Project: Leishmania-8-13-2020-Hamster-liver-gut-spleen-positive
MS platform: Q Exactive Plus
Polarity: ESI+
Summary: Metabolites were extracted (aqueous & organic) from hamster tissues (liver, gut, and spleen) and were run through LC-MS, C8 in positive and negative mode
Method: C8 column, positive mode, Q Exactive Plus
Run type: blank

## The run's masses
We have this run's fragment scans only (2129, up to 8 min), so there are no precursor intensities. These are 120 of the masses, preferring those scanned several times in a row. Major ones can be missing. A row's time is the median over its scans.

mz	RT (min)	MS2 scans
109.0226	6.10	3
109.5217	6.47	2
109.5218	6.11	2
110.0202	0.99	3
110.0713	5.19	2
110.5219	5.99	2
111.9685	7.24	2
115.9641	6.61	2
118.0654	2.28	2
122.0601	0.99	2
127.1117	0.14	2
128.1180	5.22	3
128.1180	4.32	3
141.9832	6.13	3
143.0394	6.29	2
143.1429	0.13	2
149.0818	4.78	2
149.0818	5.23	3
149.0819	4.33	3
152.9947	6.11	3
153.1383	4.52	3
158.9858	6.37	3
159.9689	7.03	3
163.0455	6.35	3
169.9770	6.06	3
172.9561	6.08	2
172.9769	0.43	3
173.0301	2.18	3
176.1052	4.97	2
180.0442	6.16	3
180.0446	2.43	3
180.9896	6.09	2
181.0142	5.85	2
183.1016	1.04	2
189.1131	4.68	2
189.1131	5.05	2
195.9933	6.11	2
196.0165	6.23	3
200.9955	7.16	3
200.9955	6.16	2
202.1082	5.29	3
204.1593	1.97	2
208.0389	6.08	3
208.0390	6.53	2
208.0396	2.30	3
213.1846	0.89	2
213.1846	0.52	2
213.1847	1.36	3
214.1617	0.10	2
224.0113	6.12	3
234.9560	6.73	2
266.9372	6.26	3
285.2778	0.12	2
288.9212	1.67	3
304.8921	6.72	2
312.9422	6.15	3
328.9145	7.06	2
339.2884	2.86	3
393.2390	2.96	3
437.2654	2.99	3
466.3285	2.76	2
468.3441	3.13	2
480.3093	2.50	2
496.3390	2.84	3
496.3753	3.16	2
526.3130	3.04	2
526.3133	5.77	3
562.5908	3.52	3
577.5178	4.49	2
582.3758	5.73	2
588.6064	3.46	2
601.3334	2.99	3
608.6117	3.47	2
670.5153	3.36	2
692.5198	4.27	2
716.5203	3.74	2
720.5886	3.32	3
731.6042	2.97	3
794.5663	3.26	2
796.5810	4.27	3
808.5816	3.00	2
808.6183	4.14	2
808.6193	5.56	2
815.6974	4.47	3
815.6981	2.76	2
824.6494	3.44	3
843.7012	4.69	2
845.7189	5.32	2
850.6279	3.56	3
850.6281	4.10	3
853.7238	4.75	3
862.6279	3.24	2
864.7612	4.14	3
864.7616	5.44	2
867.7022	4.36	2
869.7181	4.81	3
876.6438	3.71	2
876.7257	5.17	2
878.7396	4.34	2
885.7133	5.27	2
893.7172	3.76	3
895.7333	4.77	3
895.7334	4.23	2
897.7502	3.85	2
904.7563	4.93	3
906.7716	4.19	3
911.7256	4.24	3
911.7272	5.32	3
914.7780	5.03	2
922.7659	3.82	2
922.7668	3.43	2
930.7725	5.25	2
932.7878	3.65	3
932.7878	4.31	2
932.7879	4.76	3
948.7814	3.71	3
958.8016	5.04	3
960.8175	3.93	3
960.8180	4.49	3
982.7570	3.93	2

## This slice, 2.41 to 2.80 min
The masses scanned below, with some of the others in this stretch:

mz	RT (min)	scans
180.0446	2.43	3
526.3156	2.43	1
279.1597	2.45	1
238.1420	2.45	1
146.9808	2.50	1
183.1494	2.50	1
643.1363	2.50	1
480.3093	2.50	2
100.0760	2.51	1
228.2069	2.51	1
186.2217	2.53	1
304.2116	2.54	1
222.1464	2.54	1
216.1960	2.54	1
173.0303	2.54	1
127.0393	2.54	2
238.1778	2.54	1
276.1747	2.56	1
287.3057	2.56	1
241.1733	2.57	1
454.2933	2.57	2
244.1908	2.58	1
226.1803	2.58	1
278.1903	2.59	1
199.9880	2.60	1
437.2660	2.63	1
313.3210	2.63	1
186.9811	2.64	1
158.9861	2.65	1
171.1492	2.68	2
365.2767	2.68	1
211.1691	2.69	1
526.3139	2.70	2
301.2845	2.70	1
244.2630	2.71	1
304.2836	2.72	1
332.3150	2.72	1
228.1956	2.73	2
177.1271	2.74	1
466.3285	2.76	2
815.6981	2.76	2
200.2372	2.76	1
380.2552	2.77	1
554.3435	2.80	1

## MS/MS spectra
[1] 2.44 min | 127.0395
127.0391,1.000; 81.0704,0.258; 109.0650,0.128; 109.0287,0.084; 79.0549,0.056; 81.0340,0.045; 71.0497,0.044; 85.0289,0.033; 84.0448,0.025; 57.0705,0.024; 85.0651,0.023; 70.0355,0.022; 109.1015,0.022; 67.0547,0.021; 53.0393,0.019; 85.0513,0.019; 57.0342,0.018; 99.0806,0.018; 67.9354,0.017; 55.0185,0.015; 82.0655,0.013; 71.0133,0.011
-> Ion formula C6H7O3+; adduct and structure open.

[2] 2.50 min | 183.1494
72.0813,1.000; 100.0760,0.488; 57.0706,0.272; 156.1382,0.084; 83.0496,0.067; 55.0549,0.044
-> Ion formula C10H19N2O+; adduct and structure open. (p = 1.00).
Peak assignments:
- 156.1382 C9H18NO+ loss of HCN
- 100.0760 C5H10NO+ loss of C5H9N
- 83.0496 C5H7O+
- 72.0813 C4H10N+
- 57.0706 C4H9+
- 55.0549 C4H7+

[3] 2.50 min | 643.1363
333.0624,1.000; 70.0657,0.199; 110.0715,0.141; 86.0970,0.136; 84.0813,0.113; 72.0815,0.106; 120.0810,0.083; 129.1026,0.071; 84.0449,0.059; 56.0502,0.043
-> Fragments with one fitting formula: 120.0810 C8H10N+, 110.0715 C5H8N3+, 86.0970 C5H12N+, 84.0813 C5H10N+, 84.0449 C4H6NO+, 72.0815 C4H10N+, 70.0657 C4H8N+. Possible markers: 70.0657 (proline immonium). No confident formula. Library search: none.

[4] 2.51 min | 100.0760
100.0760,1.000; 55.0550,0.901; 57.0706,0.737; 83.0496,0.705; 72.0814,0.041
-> Ion formula C5H10NO+; adduct and structure open. (p = 1.00).
Peak assignments:
- 100.0760 precursor
- 83.0496 C5H7O+ loss of NH3
- 72.0814 C4H10N+ loss of CO
- 57.0706 C4H9+ loss of HNCO
- 55.0550 C4H7+ loss of CH3NO

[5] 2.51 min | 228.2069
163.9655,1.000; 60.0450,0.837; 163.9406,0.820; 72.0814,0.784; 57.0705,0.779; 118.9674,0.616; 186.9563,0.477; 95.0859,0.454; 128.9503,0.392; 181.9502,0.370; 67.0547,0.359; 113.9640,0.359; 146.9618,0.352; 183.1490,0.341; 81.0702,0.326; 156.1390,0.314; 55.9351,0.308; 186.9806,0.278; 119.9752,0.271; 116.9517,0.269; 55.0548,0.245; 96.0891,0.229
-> Tentative composition C12H26N3O+. This spectrum alone may not be enough to confirm it.

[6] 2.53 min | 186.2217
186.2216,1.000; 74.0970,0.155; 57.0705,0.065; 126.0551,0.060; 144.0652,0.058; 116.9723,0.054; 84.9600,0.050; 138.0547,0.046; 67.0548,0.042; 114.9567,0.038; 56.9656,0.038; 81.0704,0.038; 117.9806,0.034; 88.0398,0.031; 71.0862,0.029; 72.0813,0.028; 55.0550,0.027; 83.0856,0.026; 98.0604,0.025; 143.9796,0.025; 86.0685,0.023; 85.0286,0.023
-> Ion formula C12H28N+; adduct and structure open.

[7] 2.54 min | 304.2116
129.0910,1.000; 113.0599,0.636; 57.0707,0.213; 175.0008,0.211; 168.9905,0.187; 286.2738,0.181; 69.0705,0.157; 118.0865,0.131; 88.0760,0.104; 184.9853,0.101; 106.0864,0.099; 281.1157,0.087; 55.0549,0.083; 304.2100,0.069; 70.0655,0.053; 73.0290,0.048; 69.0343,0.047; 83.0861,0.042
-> Tentative composition C15H30NO5+. (p = 0.54).
Peak assignments:
- 304.2100 precursor
- 129.0910 C7H13O2+
- 118.0865 C5H12NO2+
- 113.0599 C6H9O2+
- 106.0864 C4H12NO2+
- 88.0760 C4H10NO+
- 83.0861 C6H11+
- 73.0290 C3H5O2+
- 70.0655 C4H8N+
- 69.0705 C5H9+
- 69.0343 C4H5O+
- 57.0707 C4H9+
- 55.0549 C4H7+

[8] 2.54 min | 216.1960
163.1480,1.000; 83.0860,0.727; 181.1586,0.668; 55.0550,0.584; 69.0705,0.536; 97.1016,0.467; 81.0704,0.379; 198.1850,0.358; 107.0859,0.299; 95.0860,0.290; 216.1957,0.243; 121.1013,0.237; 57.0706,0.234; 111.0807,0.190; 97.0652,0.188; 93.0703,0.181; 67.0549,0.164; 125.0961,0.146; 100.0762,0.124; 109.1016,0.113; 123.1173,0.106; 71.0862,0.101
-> Ion formula C12H26NO2+; adduct and structure open. (p = 1.00).
Peak assignments:
- 216.1957 precursor
- 198.1850 C12H24NO+ loss of H2O
- 181.1586 C12H21O+ loss of H2O + NH3
- 163.1480 C12H19+ loss of 2 H2O + NH3
- 123.1173 C9H15+
- 121.1013 C9H13+
- 111.0807 C7H11O+
- 109.1016 C8H13+
- 107.0859 C8H11+
- 100.0762 C5H10NO+
- 97.1016 C7H13+
- 97.0652 C6H9O+
- 95.0860 C7H11+
- 93.0703 C7H9+
- 83.0860 C6H11+
- 81.0704 C6H9+
- 71.0862 C5H11+
- 69.0705 C5H9+
- 67.0549 C5H7+
- 57.0706 C4H9+
- 55.0550 C4H7+

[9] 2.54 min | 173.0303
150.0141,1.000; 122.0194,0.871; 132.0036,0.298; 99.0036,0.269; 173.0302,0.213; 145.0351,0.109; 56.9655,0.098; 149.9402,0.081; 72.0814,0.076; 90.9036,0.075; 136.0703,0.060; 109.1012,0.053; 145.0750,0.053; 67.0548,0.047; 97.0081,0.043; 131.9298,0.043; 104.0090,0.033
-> No confident formula. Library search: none.

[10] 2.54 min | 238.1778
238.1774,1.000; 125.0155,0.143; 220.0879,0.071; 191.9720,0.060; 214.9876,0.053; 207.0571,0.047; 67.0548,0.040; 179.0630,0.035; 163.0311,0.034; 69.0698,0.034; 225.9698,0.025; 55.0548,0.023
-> Ion formula C12H25NNaO2+; adduct and structure open. This ion alone may not settle the call.

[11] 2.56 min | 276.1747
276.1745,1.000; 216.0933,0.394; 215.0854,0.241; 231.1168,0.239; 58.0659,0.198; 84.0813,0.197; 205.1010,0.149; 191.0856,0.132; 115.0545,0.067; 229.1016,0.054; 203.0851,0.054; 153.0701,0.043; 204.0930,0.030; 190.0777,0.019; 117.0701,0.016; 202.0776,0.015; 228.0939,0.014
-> [M+H]+ of C20H21N, probably cyclobenzaprine, CN(C)CCC=C1c2ccccc2C=Cc2ccccc21. (p = 0.76).
Peak assignments:
- 276.1745 precursor
- 231.1168 C18H15+ loss of C2H7N
- 216.0933 C17H12+•
- 205.1010 C16H13+ from *C=C1c2ccccc2C=Cc2ccccc21
- 191.0856 C15H11+ loss of C5H11N
- 153.0701 C12H9+
- 117.0701 C9H9+
- 115.0545 C9H7+
- 84.0813 C5H10N+
- 58.0659 C3H8N+ dimethyliminium
Chance of each structure for C20H21N [M+H]+:
- cyclobenzaprine, CN(C)CCC=C1c2ccccc2C=Cc2ccccc21, p=0.76
- other, p=0.24

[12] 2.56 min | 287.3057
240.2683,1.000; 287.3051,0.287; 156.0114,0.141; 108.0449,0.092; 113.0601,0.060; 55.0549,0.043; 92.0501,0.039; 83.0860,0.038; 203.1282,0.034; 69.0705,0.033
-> Tentative formulas, best first: C17H39N2O+ 0.52. Top candidate: [M+H]+ of C17H38N2O. If C17H39N2O+: fragments: 240.2683 C16H34N+, 55.0549 C4H7+. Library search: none.

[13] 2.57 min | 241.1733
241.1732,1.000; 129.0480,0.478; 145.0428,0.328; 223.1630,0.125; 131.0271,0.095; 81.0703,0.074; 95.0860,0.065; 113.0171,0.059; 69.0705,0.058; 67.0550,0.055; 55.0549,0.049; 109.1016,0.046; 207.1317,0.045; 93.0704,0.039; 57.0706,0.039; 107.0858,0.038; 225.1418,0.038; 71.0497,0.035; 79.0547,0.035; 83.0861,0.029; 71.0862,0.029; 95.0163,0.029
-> Precursor loses H2O to 223.1630. Fragments with one fitting formula: 109.1016 C8H13+, 107.0858 C8H11+, 95.0860 C7H11+, 93.0704 C7H9+, 83.0861 C6H11+, 81.0703 C6H9+, 79.0547 C6H7+, 71.0862 C5H11+, 69.0705 C5H9+, 67.0550 C5H7+, 57.0706 C4H9+, 55.0549 C4H7+. No confident formula. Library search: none.

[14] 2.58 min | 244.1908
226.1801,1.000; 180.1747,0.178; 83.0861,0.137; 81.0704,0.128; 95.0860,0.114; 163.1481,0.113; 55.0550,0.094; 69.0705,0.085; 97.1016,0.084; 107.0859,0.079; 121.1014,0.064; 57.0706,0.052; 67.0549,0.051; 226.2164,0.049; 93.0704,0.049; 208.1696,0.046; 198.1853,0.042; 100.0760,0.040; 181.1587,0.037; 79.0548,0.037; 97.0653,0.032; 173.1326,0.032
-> Likely formula C13H25NO3 ([M+H]+, ion C13H26NO3+). (p = 0.98).
Peak assignments:
- 226.1801 C13H24NO2+ loss of H2O
- 208.1696 C13H22NO+ loss of 2 H2O
- 198.1853 C12H24NO+ loss of CH2O2
- 180.1747 C12H22N+ loss of CH2O2 + H2O
- 163.1481 C12H19+
- 121.1014 C9H13+
- 107.0859 C8H11+
- 97.1016 C7H13+
- 95.0860 C7H11+
- 93.0704 C7H9+
- 83.0861 C6H11+
- 81.0704 C6H9+
- 69.0705 C5H9+
- 67.0549 C5H7+
- 57.0706 C4H9+
- 55.0550 C4H7+
Chance of each structure for C13H25NO3 [M+H]+:
- 13-amino-13-oxotridecanoic acid, NC(=O)CCCCCCCCCCCC(=O)O (in silico), p=0.21
- other, p=0.79

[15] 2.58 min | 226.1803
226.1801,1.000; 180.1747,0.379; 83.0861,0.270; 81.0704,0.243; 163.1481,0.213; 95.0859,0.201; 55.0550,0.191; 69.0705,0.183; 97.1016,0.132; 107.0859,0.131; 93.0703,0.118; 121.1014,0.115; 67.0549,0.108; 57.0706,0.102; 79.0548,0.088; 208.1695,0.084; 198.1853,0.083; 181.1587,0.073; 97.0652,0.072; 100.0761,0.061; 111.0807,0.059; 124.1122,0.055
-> Elutes with scan 14, and together they fit one molecule, C13H25NO3, as [M+H]+ there and [M+H-H2O]+ here. The ion is then C13H24NO2+.
Peak assignments:
- 226.1801 precursor
- 181.1587 C12H21O+ loss of CH3NO
- 180.1747 C12H22N+ loss of CH2O2
- 163.1481 C12H19+ loss of CH5NO2
- 124.1122 C8H14N+
- 121.1014 C9H13+
- 111.0807 C7H11O+
- 107.0859 C8H11+
- 100.0761 C5H10NO+
- 97.1016 C7H13+
- 97.0652 C6H9O+
- 95.0859 C7H11+
- 93.0703 C7H9+
- 83.0861 C6H11+
- 81.0704 C6H9+
- 79.0548 C6H7+
- 69.0705 C5H9+
- 67.0549 C5H7+
- 57.0706 C4H9+
- 55.0550 C4H7+

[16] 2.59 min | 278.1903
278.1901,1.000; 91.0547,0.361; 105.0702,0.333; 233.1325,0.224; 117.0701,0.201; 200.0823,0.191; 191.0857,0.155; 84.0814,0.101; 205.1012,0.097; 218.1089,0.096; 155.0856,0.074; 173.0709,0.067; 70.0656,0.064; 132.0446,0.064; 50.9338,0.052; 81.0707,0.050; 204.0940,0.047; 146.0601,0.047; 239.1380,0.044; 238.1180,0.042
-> Tentative composition C20H24N+. This scan alone may not settle the call. (p = 0.87).
Peak assignments:
- 278.1901 precursor
- 233.1325 C18H17+ loss of C2H7N
- 218.1089 C17H14+•
- 205.1012 C16H13+ loss of C4H11N
- 204.0940 C16H12+•
- 191.0857 C15H11+ loss of C5H13N
- 155.0856 C12H11+
- 117.0701 C9H9+
- 105.0702 C8H9+
- 91.0547 C7H7+
- 84.0814 C5H10N+
- 81.0707 C6H9+
- 70.0656 C4H8N+

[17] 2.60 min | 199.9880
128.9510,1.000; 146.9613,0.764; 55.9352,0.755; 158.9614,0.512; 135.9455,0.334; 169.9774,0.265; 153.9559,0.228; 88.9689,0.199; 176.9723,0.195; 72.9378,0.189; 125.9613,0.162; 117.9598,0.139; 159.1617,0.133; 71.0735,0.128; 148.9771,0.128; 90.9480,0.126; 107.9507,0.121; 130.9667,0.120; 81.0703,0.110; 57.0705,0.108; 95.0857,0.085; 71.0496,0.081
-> Likely inorganic or metal-containing ion. (p = 0.80)

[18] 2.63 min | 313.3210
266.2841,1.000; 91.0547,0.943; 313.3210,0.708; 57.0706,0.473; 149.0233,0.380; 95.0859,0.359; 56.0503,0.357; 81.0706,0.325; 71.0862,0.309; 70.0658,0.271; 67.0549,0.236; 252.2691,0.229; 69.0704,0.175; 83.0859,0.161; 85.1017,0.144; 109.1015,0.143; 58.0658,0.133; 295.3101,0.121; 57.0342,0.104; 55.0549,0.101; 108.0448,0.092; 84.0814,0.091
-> Tentative composition C19H41N2O+. This spectrum alone may not be enough to confirm it. (p = 0.68).
Peak assignments:
- 313.3210 precursor
- 266.2841 C18H36N+ loss of CH5NO
- 252.2691 C17H34N+ loss of C2H7NO
- 109.1015 C8H13+
- 95.0859 C7H11+
- 91.0547 C7H7+
- 85.1017 C6H13+
- 84.0814 C5H10N+
- 83.0859 C6H11+
- 81.0706 C6H9+
- 71.0862 C5H11+
- 70.0658 C4H8N+
- 69.0704 C5H9+
- 67.0549 C5H7+
- 58.0658 C3H8N+
- 57.0706 C4H9+
- 57.0342 C3H5O+
- 56.0503 C3H6N+
- 55.0549 C4H7+
Chance of each structure for C19H40N2O [M+H]+:
- N-[3-(dimethylamino)propyl]tetradecanamide, CCCCCCCCCCCCCC(=O)NCCCN(C)C, p=0.39
- other, p=0.61

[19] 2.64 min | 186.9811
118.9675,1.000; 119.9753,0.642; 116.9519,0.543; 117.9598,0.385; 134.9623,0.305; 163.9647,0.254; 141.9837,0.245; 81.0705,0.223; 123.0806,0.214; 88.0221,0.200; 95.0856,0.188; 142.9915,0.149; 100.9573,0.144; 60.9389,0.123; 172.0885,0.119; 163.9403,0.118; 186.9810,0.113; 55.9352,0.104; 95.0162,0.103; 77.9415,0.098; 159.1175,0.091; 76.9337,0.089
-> Likely inorganic or metal-containing ion. (p = 0.80)

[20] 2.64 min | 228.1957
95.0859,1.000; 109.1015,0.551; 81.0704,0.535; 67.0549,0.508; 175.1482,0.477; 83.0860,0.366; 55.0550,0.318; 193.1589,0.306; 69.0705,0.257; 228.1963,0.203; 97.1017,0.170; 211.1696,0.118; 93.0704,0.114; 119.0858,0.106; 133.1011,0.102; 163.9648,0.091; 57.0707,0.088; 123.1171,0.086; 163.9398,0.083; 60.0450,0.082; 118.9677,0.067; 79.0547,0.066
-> Tentative composition C13H26NO2+. (p = 0.85).
Peak assignments:
- 228.1963 precursor
- 211.1696 C13H23O2+ loss of NH3
- 193.1589 C13H21O+ loss of H2O + NH3
- 175.1482 C13H19+ loss of 2 H2O + NH3
- 133.1011 C10H13+
- 123.1171 C9H15+
- 119.0858 C9H11+
- 109.1015 C8H13+
- 97.1017 C7H13+
- 95.0859 C7H11+
- 93.0704 C7H9+
- 83.0860 C6H11+
- 81.0704 C6H9+
- 79.0547 C6H7+
- 69.0705 C5H9+
- 67.0549 C5H7+
- 60.0450 C2H6NO+
- 57.0707 C4H9+
- 55.0550 C4H7+

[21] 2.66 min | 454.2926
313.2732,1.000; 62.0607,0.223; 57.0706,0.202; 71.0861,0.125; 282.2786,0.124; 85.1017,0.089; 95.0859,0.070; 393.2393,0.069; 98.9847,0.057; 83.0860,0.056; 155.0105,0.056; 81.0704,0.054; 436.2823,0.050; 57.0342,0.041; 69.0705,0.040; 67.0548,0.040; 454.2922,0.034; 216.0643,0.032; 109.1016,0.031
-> LPE 16:0, C21H44NO7P, [M+H]+; lysophosphatidylethanolamine by its class-specific fragments. Branching and the place of the chain on the backbone are not determined.
Peak assignments:
- 454.2922 precursor
- 436.2823 C21H43NO6P+ loss of H2O
- 155.0105 C3H8O5P+
- 98.9847 H4O4P+
- 95.0859 C7H11+
- 85.1017 C6H13+
- 83.0860 C6H11+
- 81.0704 C6H9+
- 71.0861 C5H11+
- 69.0705 C5H9+
- 62.0607 C2H8NO+
- 57.0706 C4H9+
- 57.0342 C3H5O+

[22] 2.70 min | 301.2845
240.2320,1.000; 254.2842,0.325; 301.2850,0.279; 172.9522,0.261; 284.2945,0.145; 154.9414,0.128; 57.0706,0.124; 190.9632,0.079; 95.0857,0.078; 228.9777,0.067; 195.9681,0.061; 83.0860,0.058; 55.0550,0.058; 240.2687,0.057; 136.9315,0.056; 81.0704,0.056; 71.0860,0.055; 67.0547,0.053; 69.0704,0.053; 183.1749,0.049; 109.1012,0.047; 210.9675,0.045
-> Likely formula C17H36N2O2 ([M+H]+, ion C17H37N2O2+). (p = 0.77).
Peak assignments:
- 301.2850 precursor
- 240.2687 C16H34N+ loss of CH3NO2
- 240.2320 C15H30NO+ loss of C2H7NO
- 183.1749 C12H23O+
- 109.1012 C8H13+
- 95.0857 C7H11+
- 83.0860 C6H11+
- 81.0704 C6H9+
- 71.0860 C5H11+
- 69.0704 C5H9+
- 67.0547 C5H7+
- 57.0706 C4H9+
- 55.0550 C4H7+

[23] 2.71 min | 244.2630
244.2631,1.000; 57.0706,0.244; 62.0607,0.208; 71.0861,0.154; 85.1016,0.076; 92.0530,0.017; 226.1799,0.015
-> Ion formula C15H34NO+; adduct and structure open. (p = 1.00).
Peak assignments:
- 244.2631 precursor
- 85.1016 C6H13+
- 71.0861 C5H11+
- 62.0607 C2H8NO+
- 57.0706 C4H9+

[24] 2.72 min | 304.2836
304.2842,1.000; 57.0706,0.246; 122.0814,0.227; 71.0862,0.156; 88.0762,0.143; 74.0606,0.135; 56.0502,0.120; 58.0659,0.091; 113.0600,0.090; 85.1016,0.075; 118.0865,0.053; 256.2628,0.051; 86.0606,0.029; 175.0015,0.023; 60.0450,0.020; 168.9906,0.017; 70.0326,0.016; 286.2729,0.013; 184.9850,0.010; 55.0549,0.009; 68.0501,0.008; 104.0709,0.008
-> Ion formula C17H38NO3+; adduct and structure open. (p = 0.97). Class: Organonitrogen compounds.
Peak assignments:
- 304.2842 precursor
- 122.0814 C4H12NO3+
- 118.0865 C5H12NO2+
- 113.0600 C6H9O2+
- 88.0762 C4H10NO+
- 86.0606 C4H8NO+
- 85.1016 C6H13+
- 74.0606 C3H8NO+
- 71.0862 C5H11+
- 60.0450 C2H6NO+
- 58.0659 C3H8N+
- 57.0706 C4H9+
- 56.0502 C3H6N+

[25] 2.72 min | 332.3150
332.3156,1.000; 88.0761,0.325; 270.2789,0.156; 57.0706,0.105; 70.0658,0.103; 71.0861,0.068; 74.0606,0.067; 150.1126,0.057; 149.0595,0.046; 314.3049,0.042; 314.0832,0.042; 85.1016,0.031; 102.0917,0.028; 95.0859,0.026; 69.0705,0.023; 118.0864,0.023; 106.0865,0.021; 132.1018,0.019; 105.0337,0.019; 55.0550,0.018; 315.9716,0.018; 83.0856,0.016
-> Ion formula C19H42NO3+; adduct and structure open. (p = 1.00).
Peak assignments:
- 332.3156 precursor
- 314.3049 C19H40NO2+ loss of H2O
- 270.2789 C17H36NO+ loss of C2H6O2
- 150.1126 C6H16NO3+
- 132.1018 C6H14NO2+
- 118.0864 C5H12NO2+
- 106.0865 C4H12NO2+
- 102.0917 C5H12NO+
- 95.0859 C7H11+
- 88.0761 C4H10NO+
- 85.1016 C6H13+
- 83.0856 C6H11+
- 74.0606 C3H8NO+
- 71.0861 C5H11+
- 70.0658 C4H8N+
- 69.0705 C5H9+
- 57.0706 C4H9+
- 55.0550 C4H7+

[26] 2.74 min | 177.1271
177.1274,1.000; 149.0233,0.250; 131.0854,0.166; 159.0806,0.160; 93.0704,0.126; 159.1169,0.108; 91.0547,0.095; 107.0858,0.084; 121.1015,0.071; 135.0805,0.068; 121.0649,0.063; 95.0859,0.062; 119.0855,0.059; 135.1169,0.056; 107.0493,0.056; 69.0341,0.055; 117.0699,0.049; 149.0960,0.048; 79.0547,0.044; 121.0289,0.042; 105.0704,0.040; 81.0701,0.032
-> Ion formula C12H17O+; adduct and structure open. (p = 1.00).
Peak assignments:
- 177.1274 precursor
- 159.1169 C12H15+ loss of H2O
- 149.0960 C10H13O+ loss of C2H4
- 135.1169 C10H15+ loss of C2H2O
- 135.0805 C9H11O+ loss of C3H6
- 131.0854 C10H11+ loss of C2H6O
- 121.1015 C9H13+ loss of C3H4O
- 121.0649 C8H9O+ loss of C4H8
- 119.0855 C9H11+ loss of C3H6O
- 117.0699 C9H9+ loss of C3H8O
- 107.0858 C8H11+ loss of C4H6O
- 107.0493 C7H7O+ loss of C5H10
- 105.0704 C8H9+ loss of C4H8O
- 95.0859 C7H11+ loss of C5H6O
- 93.0704 C7H9+ loss of C5H8O
- 91.0547 C7H7+ loss of C5H10O
- 81.0701 C6H9+ loss of C6H8O
- 79.0547 C6H7+ loss of C6H10O
- 69.0341 C4H5O+

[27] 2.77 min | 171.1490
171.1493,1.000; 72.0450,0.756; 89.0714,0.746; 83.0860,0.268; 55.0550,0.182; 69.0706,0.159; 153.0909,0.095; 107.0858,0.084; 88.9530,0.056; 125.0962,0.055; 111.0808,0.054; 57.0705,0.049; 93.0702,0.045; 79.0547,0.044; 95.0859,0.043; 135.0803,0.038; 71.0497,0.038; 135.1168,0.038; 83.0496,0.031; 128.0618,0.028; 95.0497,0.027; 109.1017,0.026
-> Likely formula C9H18N2O ([M+H]+, ion C9H19N2O+). (p = 0.88).
Peak assignments:
- 171.1493 precursor
- 125.0962 C8H13O+ loss of CH6N2
- 111.0808 C7H11O+ loss of C2H8N2
- 107.0858 C8H11+
- 95.0859 C7H11+ loss of C2H8N2O
- 93.0702 C7H9+
- 89.0714 C3H9N2O+ loss of C6H10
- 83.0860 C6H11+ loss of C3H8N2O
- 83.0496 C5H7O+ loss of C4H12N2
- 79.0547 C6H7+
- 72.0450 C3H6NO+ loss of C6H13N
- 71.0497 C4H7O+
- 69.0706 C5H9+
- 57.0705 C4H9+
- 55.0550 C4H7+
Chance of each structure for C9H18N2O [M+H]+:
- 3-Cyclohexyl-1,1-dimethylurea, CN(C)C(=O)NC1CCCCC1, p=0.24
- other, p=0.76

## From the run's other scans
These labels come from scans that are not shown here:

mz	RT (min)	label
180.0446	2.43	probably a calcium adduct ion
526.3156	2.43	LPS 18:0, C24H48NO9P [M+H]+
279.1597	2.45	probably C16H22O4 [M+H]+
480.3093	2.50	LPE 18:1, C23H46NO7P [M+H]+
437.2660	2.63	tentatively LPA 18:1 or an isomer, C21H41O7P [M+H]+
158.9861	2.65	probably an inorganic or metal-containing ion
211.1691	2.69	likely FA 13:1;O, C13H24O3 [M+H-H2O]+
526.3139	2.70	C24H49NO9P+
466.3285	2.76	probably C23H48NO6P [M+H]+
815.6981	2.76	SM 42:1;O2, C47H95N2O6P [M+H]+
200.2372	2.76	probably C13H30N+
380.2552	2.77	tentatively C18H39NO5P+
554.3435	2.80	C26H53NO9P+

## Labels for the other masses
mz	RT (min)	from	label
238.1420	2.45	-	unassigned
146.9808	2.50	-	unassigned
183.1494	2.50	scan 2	C10H19N2O+
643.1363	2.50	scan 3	unassigned
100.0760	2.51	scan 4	C5H10NO+
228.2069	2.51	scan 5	tentatively C12H26N3O+
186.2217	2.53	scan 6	probably C12H28N+
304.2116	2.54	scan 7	tentatively C15H30NO5+
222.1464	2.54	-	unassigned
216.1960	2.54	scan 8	C12H26NO2+
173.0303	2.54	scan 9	unassigned
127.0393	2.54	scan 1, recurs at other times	probably C6H7O3+ (perhaps background, or a peak's tail)
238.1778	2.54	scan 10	probably C12H25NNaO2+
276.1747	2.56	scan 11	likely cyclobenzaprine, C20H21N [M+H]+
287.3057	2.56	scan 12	unassigned
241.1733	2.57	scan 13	unassigned
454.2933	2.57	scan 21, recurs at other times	LPE 16:0, C21H44NO7P [M+H]+ (perhaps background, or a peak's tail)
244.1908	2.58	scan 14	probably C13H25NO3 [M+H]+
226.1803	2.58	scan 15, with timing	probably [M+H-H2O]+ of the molecule that gives 244.1908 (C13H25NO3)
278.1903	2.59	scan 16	tentatively C20H24N+
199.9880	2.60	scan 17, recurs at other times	probably an inorganic or metal-containing ion (perhaps background, or a peak's tail)
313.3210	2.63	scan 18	tentatively C19H41N2O+
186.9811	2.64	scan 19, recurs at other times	probably an inorganic or metal-containing ion (perhaps background, or a peak's tail)
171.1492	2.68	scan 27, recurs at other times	probably C9H18N2O [M+H]+ (perhaps background, or a peak's tail)
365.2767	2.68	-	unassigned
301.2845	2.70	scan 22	probably C17H36N2O2 [M+H]+
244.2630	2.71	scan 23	C15H34NO+
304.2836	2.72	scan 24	C17H38NO3+
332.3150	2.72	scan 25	C19H42NO3+
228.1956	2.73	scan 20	tentatively C13H26NO2+
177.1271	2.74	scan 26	C12H17O+

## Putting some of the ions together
- At 2.58 min, 2 masses probably come from one molecule, C13H25NO3: 244.1908 [M+H]+ and 226.1803 [M+H-H2O]+.